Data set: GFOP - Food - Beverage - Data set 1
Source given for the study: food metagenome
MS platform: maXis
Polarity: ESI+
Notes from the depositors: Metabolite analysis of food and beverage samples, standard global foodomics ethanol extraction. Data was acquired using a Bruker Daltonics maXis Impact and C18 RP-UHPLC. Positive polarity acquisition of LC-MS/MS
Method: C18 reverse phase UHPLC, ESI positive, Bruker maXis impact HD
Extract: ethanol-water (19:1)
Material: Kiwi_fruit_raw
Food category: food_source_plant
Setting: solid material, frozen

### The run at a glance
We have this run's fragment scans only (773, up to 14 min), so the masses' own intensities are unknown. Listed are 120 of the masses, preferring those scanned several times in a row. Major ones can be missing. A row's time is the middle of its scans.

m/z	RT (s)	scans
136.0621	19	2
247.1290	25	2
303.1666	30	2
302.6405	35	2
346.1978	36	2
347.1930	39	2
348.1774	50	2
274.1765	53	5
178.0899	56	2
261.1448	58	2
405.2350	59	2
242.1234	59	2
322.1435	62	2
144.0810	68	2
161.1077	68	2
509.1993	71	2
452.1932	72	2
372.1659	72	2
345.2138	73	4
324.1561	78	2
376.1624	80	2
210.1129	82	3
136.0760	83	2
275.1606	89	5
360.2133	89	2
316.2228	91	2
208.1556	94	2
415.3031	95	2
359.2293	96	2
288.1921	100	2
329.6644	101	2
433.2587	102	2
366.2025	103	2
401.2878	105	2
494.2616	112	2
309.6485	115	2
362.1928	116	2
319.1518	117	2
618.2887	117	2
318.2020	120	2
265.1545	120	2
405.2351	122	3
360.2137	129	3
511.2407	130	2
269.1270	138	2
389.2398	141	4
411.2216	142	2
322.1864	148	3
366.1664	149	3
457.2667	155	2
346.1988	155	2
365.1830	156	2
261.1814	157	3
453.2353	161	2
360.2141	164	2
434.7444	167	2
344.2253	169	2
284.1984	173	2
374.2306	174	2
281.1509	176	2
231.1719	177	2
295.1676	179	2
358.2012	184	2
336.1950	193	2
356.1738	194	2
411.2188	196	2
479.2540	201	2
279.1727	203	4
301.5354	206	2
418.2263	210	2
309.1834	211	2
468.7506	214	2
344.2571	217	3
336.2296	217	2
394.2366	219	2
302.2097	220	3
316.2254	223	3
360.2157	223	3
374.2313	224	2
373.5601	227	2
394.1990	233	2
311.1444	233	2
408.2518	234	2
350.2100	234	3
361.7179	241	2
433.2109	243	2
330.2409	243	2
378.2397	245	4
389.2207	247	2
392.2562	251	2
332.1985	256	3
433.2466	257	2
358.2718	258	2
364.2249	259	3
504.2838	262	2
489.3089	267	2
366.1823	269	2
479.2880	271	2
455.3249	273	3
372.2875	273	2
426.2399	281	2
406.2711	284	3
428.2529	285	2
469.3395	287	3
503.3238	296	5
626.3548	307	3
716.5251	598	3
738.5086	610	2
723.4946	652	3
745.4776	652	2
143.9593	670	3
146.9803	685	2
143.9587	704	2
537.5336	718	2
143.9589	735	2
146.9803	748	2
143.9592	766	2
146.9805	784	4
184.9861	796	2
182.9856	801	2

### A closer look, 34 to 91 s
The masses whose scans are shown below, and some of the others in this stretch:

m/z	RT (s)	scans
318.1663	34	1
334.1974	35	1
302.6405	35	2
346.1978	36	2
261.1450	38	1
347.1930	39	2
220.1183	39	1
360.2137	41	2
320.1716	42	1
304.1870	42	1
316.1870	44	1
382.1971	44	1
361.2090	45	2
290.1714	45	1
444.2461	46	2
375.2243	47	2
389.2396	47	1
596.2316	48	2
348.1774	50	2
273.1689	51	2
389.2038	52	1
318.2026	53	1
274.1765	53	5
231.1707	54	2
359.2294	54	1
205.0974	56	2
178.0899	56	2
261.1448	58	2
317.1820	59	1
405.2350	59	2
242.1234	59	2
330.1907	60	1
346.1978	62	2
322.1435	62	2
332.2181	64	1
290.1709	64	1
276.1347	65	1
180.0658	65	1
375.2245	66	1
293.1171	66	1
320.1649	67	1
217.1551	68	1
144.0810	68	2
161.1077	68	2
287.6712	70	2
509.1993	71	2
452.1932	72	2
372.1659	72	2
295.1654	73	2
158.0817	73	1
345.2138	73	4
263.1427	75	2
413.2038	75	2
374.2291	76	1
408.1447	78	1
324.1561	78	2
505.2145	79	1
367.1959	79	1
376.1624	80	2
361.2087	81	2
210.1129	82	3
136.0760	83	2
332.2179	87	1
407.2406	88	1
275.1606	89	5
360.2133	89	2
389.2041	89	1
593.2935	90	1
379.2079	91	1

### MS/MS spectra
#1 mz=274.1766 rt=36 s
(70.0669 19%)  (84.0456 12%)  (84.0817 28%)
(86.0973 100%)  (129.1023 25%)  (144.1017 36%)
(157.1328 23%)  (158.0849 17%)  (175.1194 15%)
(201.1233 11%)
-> Best ion formula, uncertain: C12H24N3O4+.
Candidates for C12H23N3O4 [M+H]+, with the chance of each:
  Ile-Ala-Ala, CCC(C)C(N)C(=O)NC(C)C(=O)NC(C)C(=O)O, p=0.21
  Leu-Ala-Ala, CC(C)CC(N)C(=O)NC(C)C(=O)NC(C)C(=O)O, p=0.09
  Ala-Ala-Ile, CCC(C)C(NC(=O)C(C)NC(=O)C(C)N)C(=O)O, p=0.05
  Ala-Ile-Ala, CCC(C)C(NC(=O)C(C)N)C(=O)NC(C)C(=O)O, p=0.03
  other, p=0.62
Fragment ions:
  201.1233 C9H17N2O3+ loss of C3H7NO
  158.0849 C10H10N2+•
  144.1017 C7H14NO2+
  86.0973 C5H12N+
  84.0817 C5H10N+
  84.0456 C4H6NO+

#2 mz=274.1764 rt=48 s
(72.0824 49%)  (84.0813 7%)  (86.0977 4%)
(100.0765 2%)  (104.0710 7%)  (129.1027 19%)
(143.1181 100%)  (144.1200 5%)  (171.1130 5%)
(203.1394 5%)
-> Likely formula C12H23N3O4 ([M+H]+, ion C12H24N3O4+).
Fragment ions:
  203.1394 C9H19N2O3+ loss of C3H5NO
  171.1130 C8H15N2O2+
  143.1181 C7H15N2O+
  104.0710 C4H10NO2+
  86.0977 C5H12N+
  84.0813 C5H10N+

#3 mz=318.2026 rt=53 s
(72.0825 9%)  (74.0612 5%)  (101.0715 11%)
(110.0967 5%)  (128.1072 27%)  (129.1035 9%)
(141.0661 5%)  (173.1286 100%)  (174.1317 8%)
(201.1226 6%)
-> Likely formula C14H27N3O5 ([M+H]+, ion C14H28N3O5+). Class: Polypeptides.
Candidates for C14H27N3O5 [M+H]+, with the chance of each:
  Thr-Val-Val, CC(C)C(NC(=O)C(NC(=O)C(N)C(C)O)C(C)C)C(=O)O, p=0.15
  Ser-Leu-Val, CC(C)CC(NC(=O)C(N)CO)C(=O)NC(C(=O)O)C(C)C, p=0.03
  other, p=0.82
Fragment ions:
  173.1286 C8H17N2O2+
  141.0661 C6H9N2O2+
  128.1072 C7H14NO+
  110.0967 C7H12N+
  101.0715 C4H9N2O+
  74.0612 C3H8NO+

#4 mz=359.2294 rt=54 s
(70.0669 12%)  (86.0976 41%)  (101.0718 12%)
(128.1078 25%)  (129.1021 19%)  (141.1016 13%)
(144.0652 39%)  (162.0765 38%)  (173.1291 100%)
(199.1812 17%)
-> Best ion formula, uncertain: C16H31N4O5+.
Fragment ions:
  199.1812 C11H23N2O+
  173.1291 C8H17N2O2+
  162.0765 C6H12NO4+
  144.0652 C6H10NO3+
  128.1078 C7H14NO+
  101.0718 C4H9N2O+
  86.0976 C5H12N+

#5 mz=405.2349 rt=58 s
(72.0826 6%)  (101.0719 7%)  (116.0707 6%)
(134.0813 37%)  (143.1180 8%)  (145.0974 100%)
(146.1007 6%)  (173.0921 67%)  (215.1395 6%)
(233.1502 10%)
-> Likely formula C17H32N4O7 ([M+H]+, ion C17H33N4O7+). Class: Carboxylic acids and derivatives.
Fragment ions:
  233.1502 C10H21N2O4+
  215.1395 C10H19N2O3+
  173.0921 C7H13N2O3+
  145.0974 C6H13N2O2+
  143.1180 C7H15N2O+
  134.0813 C5H12NO3+
  116.0707 C5H10NO2+
  101.0719 C4H9N2O+

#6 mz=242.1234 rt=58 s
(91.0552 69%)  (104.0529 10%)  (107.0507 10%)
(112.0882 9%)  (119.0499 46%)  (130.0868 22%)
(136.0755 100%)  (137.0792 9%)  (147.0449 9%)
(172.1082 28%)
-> Low-mass fragments fit 172.1082 C7H14N3O2+, 91.0552 C7H7+. Candidate ion formulas, none certain: C8H20NO7+ 0.21. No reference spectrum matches.

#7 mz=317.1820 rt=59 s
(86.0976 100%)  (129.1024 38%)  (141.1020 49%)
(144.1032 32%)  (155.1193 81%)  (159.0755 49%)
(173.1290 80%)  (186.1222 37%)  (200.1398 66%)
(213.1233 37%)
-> Best ion formula, uncertain: C13H25N4O5+. This spectrum alone may not be enough to confirm it.
Fragment ions:
  213.1233 C10H17N2O3+
  200.1398 C9H18N3O2+
  173.1290 C8H17N2O2+
  155.1193 C8H15N2O+
  144.1032 C7H14NO2+
  141.1020 C7H13N2O+
  86.0976 C5H12N+

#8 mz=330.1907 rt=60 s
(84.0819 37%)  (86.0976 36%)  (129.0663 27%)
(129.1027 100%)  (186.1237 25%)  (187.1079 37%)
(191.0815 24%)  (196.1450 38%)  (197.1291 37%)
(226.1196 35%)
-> Low-mass fragments fit 129.0663 C5H9N2O2+, 86.0976 C5H12N+, 84.0819 C5H10N+. No confident formula. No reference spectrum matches.

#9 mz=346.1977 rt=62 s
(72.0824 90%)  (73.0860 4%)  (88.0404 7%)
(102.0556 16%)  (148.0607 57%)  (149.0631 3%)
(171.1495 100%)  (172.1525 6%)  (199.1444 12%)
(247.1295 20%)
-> [M+H]+ of C15H27N3O6; a weak lead is Val-Val-Glu, CC(C)C(N)C(=O)NC(C(=O)NC(CCC(=O)O)C(=O)O)C(C)C or something close to it. Class: Polypeptides.
Fragment ions:
  247.1295 C10H19N2O5+ loss of C5H9NO
  199.1444 C10H19N2O2+
  171.1495 C9H19N2O+
  148.0607 C5H10NO4+
  102.0556 C4H8NO2+
  88.0404 C3H6NO2+

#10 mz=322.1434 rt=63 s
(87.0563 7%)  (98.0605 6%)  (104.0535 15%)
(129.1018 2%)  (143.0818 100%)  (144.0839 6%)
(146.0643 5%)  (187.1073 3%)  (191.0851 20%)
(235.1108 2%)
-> Best ion formula, uncertain: C12H24N3O5S+.
Fragment ions:
  191.0851 C7H15N2O2S+
  146.0643 C6H12NOS+
  143.0818 C6H11N2O2+
  104.0535 C4H10NS+
  98.0605 C5H8NO+
  87.0563 C3H7N2O+

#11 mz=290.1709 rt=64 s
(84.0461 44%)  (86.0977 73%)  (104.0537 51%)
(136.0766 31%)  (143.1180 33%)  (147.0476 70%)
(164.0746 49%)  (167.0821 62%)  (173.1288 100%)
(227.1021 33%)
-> Low-mass fragments fit 86.0977 C5H12N+. No confident formula. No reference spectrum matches.

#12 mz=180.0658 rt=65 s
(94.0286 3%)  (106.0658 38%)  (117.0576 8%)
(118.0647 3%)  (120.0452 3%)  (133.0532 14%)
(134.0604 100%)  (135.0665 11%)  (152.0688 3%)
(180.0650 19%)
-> Likely formula C9H9NO3 ([M+H]+, ion C9H10NO3+).
Fragment ions:
  180.0650 C9H10NO3+ precursor
  134.0604 C8H8NO+ loss of CH2O2
  133.0532 C8H7NO+•
  106.0658 C7H8N+ loss of C2H2O3

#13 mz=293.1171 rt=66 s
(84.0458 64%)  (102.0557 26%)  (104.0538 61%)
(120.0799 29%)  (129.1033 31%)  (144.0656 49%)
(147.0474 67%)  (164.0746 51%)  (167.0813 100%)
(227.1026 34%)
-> Likely formula C11H20N2O5S ([M+H]+, ion C11H21N2O5S+). Class: Carboxylic acids and derivatives.
Candidates for C11H20N2O5S [M+H]+, with the chance of each:
  COC(=O)C(CCSC)NC(=O)C(N)CCC(=O)O (in silico), p=0.13
  COC(=O)C(CCSC)NC(=O)CCC(N)C(=O)O (in silico), p=0.06
  other, p=0.81
Fragment ions:
  227.1026 C10H15N2O4+
  167.0813 C8H11N2O2+
  164.0746 C6H14NO2S+
  147.0474 C6H11O2S+
  144.0656 C6H10NO3+
  104.0538 C4H10NS+
  102.0557 C4H8NO2+

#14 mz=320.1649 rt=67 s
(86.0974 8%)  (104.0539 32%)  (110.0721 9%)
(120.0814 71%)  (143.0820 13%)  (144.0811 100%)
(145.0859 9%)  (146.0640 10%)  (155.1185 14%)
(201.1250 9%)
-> Low-mass fragments fit 144.0811 C10H10N+, 143.0820 C6H11N2O2+, 86.0974 C5H12N+. Candidate ion formulas, none certain: C13H26N3O4S+ 0.24. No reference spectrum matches.

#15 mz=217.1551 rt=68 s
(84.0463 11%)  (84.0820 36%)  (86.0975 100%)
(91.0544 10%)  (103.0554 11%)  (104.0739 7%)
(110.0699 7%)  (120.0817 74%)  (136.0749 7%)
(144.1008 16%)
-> Best ion formula, uncertain: C10H21N2O3+. Class: Carboxylic acids and derivatives.
Fragment ions:
  103.0554 C8H7+
  91.0544 C7H7+
  86.0975 C5H12N+
  84.0820 C5H10N+

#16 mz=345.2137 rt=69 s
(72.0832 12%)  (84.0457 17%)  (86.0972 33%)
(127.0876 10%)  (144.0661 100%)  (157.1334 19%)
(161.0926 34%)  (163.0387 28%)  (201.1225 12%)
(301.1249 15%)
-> Likely formula C15H28N4O5 ([M+H]+, ion C15H29N4O5+).
Fragment ions:
  163.0387 C9H7O3+
  161.0926 C6H13N2O3+
  157.1334 C8H17N2O+
  144.0661 C6H10NO3+
  127.0876 C6H11N2O+
  86.0972 C5H12N+
  84.0457 C4H6NO+

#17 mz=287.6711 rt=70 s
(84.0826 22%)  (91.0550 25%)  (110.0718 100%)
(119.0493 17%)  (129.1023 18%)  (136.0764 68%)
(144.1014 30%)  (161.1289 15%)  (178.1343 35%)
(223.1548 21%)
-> No confident formula. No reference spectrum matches.

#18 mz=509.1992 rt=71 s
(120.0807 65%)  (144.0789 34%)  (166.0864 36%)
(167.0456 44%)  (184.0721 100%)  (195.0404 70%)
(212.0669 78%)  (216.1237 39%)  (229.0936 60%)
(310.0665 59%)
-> No confident formula. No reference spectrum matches.

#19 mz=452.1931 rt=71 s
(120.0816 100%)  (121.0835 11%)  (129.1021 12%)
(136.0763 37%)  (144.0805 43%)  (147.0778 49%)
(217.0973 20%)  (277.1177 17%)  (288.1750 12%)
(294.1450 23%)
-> Low-mass fragments fit 144.0805 C10H10N+. No confident formula. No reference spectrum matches.

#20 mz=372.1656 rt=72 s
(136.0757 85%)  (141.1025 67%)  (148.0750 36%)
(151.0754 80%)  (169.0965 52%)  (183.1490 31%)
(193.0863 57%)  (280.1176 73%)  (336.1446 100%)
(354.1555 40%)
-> Likely formula C17H25NO8 ([M+H]+, ion C17H26NO8+). Class: Carboxylic acids and derivatives.
Fragment ions:
  354.1555 C17H24NO7+ loss of H2O
  336.1446 C17H22NO6+ loss of 2 H2O
  280.1176 C14H18NO5+ loss of C3H8O3
  193.0863 C11H13O3+
  151.0754 C9H11O2+

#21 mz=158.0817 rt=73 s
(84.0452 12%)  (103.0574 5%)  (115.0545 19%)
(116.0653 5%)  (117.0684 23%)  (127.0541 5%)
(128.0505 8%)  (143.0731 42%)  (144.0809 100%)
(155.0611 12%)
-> Best ion formula, uncertain: C7H12NO3+. This scan alone may not settle the call. Some main peaks are unassigned, so the spectrum may be mixed.

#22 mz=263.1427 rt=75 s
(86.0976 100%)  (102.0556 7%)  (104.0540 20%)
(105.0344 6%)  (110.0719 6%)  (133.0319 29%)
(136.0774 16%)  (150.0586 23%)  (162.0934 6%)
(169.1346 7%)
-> Best ion formula, uncertain: C11H23N2O3S+. This spectrum alone may not be enough to confirm it.
Candidates for C11H22N2O3S [M+H]+, with the chance of each:
  Leu-met, CSCCC(NC(=O)C(N)CC(C)C)C(=O)O, p=0.09
  H-Ile-Met-OH, CCC(C)C(N)C(=O)NC(CCSC)C(=O)O, p=0.03
  other, p=0.88
Fragment ions:
  169.1346 C9H17N2O+ loss of C2H6O2S
  150.0586 C5H12NO2S+
  133.0319 C5H9O2S+
  105.0344 C7H5O+
  104.0540 C4H10NS+
  102.0556 C4H8NO2+
  86.0976 C5H12N+

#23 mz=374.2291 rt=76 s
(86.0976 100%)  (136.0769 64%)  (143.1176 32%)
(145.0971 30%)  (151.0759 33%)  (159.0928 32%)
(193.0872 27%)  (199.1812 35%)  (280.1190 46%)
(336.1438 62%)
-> Low-mass fragments fit 145.0971 C6H13N2O2+, 86.0976 C5H12N+. No confident formula. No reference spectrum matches.

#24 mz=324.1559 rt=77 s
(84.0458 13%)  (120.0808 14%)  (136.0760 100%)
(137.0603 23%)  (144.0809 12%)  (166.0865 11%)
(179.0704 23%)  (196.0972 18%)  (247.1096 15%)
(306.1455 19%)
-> Likely formula C15H21N3O5 ([M+H]+, ion C15H22N3O5+). Class: Carboxylic acids and derivatives.
Candidates for C15H21N3O5 [M+H]+, with the chance of each:
  COC(=O)C(Cc1ccc(O)cc1)NC(=O)C(N)CCC(N)=O (in silico), p=0.22
  other, p=0.78
Fragment ions:
  306.1455 C15H20N3O4+ loss of H2O
  247.1096 C13H15N2O3+ loss of C2H7NO2
  196.0972 C10H14NO3+
  179.0704 C10H11O3+
  166.0865 C9H12NO2+
  144.0809 C10H10N+
  137.0603 C8H9O2+

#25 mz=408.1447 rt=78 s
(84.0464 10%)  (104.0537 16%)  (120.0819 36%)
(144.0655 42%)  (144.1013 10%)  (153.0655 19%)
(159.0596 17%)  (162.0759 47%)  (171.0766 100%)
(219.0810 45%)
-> Low-mass fragments fit 171.0766 C7H11N2O3+, 144.0655 C6H10NO3+. Candidate ion formulas, none certain: C15H26N3O8S+ 0.22. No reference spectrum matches.

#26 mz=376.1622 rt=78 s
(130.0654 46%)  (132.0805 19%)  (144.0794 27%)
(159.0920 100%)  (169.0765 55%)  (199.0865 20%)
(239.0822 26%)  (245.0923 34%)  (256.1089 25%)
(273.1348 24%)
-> Likely NC(=O)CC(N)C(=O)NC(Cc1c[nH]c2ccccc12)C(=O)NCC(=O)O or a close isomer (C17H21N5O5, [M+H]+).
Fragment ions:
  273.1348 C14H17N4O2+
  256.1089 C14H14N3O2+
  245.0923 C13H13N2O3+
  239.0822 C14H11N2O2+
  199.0865 C12H11N2O+
  169.0765 C11H9N2+
  159.0920 C10H11N2+
  132.0805 C9H10N+
  130.0654 C9H8N+

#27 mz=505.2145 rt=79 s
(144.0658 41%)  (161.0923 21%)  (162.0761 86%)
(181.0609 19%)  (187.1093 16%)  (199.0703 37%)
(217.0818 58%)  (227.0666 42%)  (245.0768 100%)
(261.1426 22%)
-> Low-mass fragments fit 161.0923 C6H13N2O3+, 144.0658 C6H10NO3+. No confident formula. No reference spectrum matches.

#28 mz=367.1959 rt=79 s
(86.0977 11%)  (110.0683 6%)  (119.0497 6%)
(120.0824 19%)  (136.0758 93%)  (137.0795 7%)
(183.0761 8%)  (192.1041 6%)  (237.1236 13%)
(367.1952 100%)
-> Likely formula C15H28N4O5 ([M+Na]+, ion C15H28N4NaO5+). Another ion of the same compound would help confirm this.
Fragment ions:
  367.1952 C15H28N4NaO5+ precursor
  237.1236 C12H17N2O3+
  183.0761 C8H11N2O3+
  119.0497 C8H7O+
  110.0683 C3H9N3Na+
  86.0977 C5H12N+

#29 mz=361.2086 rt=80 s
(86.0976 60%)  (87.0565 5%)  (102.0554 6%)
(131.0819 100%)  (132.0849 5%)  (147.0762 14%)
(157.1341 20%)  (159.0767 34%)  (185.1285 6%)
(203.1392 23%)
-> Likely formula C15H28N4O6 ([M+H]+, ion C15H29N4O6+). Class: Polypeptides.
Fragment ions:
  203.1392 C9H19N2O3+
  185.1285 C9H17N2O2+
  159.0767 C6H11N2O3+
  157.1341 C8H17N2O+
  147.0762 C5H11N2O3+
  131.0819 C5H11N2O2+
  102.0554 C4H8NO2+
  87.0565 C3H7N2O+
  86.0976 C5H12N+

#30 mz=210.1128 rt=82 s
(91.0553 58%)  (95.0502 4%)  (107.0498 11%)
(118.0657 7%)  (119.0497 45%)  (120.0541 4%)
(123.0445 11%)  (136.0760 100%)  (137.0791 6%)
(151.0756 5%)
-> Tyrosine ethyl ester, CCOC(=O)C(N)Cc1ccc(O)cc1; C11H15NO3, [M+H]+. No standard was run. Class: Carboxylic acids and derivatives.
Candidates for C11H15NO3 [M+H]+, with the chance of each:
  Tyrosine ethyl ester, CCOC(=O)C(N)Cc1ccc(O)cc1, p=0.93
  other, p=0.07
Fragment ions:
  151.0756 C9H11O2+ loss of C2H5NO
  123.0445 C7H7O2+ loss of C4H9NO
  119.0497 C8H7O+ loss of C3H9NO2
  118.0657 C8H8N+ loss of C3H8O3
  107.0498 C7H7O+ hydroxybenzyl
  95.0502 C6H7O+ (piece *c1ccc(O)cc1)
  91.0553 C7H7+ benzyl/tropylium

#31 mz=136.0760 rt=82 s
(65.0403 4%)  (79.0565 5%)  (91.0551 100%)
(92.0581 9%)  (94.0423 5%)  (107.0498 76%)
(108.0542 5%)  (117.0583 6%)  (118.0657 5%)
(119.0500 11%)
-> Ion formula C8H10NO+; adduct and structure open. May be an in-source fragment.
Fragment ions:
  119.0500 C8H7O+ loss of NH3
  118.0657 C8H8N+ loss of H2O
  107.0498 C7H7O+ loss of CH3N
  91.0551 C7H7+ loss of CH3NO

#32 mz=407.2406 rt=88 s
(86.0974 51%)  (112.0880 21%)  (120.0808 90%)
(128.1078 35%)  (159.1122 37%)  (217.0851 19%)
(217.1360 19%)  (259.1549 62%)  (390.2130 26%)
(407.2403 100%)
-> Mass differences fit NH3 to 390.2130. Low-mass fragments fit 128.1078 C7H14NO+, 86.0974 C5H12N+. No confident formula. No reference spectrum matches.

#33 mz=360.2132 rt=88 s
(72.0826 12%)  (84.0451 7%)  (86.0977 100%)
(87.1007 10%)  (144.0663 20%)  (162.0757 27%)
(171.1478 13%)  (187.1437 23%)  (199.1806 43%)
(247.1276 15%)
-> Likely formula C16H29N3O6 ([M+H]+, ion C16H30N3O6+).
Fragment ions:
  199.1806 C11H23N2O+
  187.1437 C9H19N2O2+
  162.0757 C6H12NO4+
  144.0663 C6H10NO3+
  86.0977 C5H12N+
  84.0451 C4H6NO+

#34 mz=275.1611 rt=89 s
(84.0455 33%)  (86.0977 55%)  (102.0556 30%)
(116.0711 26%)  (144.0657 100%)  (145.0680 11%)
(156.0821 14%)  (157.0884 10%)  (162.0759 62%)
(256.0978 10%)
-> Likely formula C12H22N2O5 ([M+H]+, ion C12H23N2O5+). Class: Carboxylic acids and derivatives.
Candidates for C12H22N2O5 [M+H]+, with the chance of each:
  COC(=O)C(CCC(=O)O)NC(=O)C(N)CC(C)C (in silico), p=0.11
  other, p=0.89
Fragment ions:
  162.0759 C6H12NO4+
  156.0821 C11H10N+
  144.0657 C6H10NO3+
  116.0711 C5H10NO2+
  102.0556 C4H8NO2+
  86.0977 C5H12N+
  84.0455 C4H6NO+

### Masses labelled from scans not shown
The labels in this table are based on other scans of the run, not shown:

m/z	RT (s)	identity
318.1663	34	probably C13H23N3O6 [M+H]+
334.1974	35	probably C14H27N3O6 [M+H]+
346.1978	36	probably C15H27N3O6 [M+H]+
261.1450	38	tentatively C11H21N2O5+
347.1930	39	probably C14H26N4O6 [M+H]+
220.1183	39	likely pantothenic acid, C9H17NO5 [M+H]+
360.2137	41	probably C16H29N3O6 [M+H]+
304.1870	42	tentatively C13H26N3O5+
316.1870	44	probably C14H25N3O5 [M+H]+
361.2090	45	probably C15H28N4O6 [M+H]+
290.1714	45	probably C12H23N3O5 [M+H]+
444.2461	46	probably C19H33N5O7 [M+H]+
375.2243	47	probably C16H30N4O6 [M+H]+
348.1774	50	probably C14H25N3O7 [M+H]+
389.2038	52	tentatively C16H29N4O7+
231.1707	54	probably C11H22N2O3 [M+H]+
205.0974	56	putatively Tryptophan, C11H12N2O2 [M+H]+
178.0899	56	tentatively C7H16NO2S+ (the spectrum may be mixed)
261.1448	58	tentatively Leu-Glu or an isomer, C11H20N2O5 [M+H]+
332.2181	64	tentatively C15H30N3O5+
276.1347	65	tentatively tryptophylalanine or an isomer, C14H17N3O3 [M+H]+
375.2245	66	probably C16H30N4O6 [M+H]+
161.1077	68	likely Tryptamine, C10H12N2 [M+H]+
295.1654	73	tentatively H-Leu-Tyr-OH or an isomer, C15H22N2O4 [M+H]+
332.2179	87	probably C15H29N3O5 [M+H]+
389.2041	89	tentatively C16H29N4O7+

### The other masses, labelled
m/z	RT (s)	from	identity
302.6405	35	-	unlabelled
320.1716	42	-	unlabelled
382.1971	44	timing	probably [M+Na]+ of the molecule that gives 360.2137 (C16H29N3O6)
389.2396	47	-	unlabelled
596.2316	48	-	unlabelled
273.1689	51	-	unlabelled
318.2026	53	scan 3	probably C14H27N3O5 [M+H]+
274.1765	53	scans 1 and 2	probably C12H23N3O4 [M+H]+
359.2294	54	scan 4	tentatively C16H31N4O5+
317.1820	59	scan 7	tentatively C13H25N4O5+
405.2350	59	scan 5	probably C17H32N4O7 [M+H]+
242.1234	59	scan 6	unlabelled
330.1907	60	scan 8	unlabelled
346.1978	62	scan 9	tentatively Val-Val-Glu or an isomer, C15H27N3O6 [M+H]+
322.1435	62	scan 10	tentatively C12H24N3O5S+
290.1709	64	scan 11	unlabelled
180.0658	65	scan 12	probably C9H9NO3 [M+H]+
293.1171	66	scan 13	probably C11H20N2O5S [M+H]+
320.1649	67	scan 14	unlabelled
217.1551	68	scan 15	tentatively C10H21N2O3+
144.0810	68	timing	probably [M+H-NH3]+ of the molecule that gives 161.1077 (likely Tryptamine)
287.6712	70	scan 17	unlabelled
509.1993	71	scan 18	unlabelled
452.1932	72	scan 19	unlabelled
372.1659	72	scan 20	probably C17H25NO8 [M+H]+
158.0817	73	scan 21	tentatively C7H12NO3+ (the spectrum may be mixed)
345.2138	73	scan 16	probably C15H28N4O5 [M+H]+
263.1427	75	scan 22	tentatively C11H23N2O3S+
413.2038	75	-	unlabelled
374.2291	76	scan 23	unlabelled
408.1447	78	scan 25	unlabelled
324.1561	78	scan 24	probably C15H21N3O5 [M+H]+
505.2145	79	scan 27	unlabelled
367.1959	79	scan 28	probably C15H28N4O5 [M+Na]+
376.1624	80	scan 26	likely NC(=O)CC(N)C(=O)NC(Cc1c[nH]c2ccccc12)C(=O)NCC(=O)O or an isomer, C17H21N5O5 [M+H]+
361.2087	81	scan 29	probably C15H28N4O6 [M+H]+
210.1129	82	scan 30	Tyrosine ethyl ester, C11H15NO3 [M+H]+
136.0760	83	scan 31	C8H10NO+
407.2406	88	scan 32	unlabelled
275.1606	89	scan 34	probably C12H22N2O5 [M+H]+
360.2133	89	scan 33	probably C16H29N3O6 [M+H]+
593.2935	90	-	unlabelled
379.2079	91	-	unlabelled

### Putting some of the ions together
- At 41 s, 2 masses probably come from one molecule, C16H29N3O6: 360.2137 [M+H]+ and 382.1971 [M+Na]+.
- At 68 s, 2 masses probably come from one molecule, likely Tryptamine (C10H12N2): 161.1077 [M+H]+ and 144.0810 [M+H-NH3]+.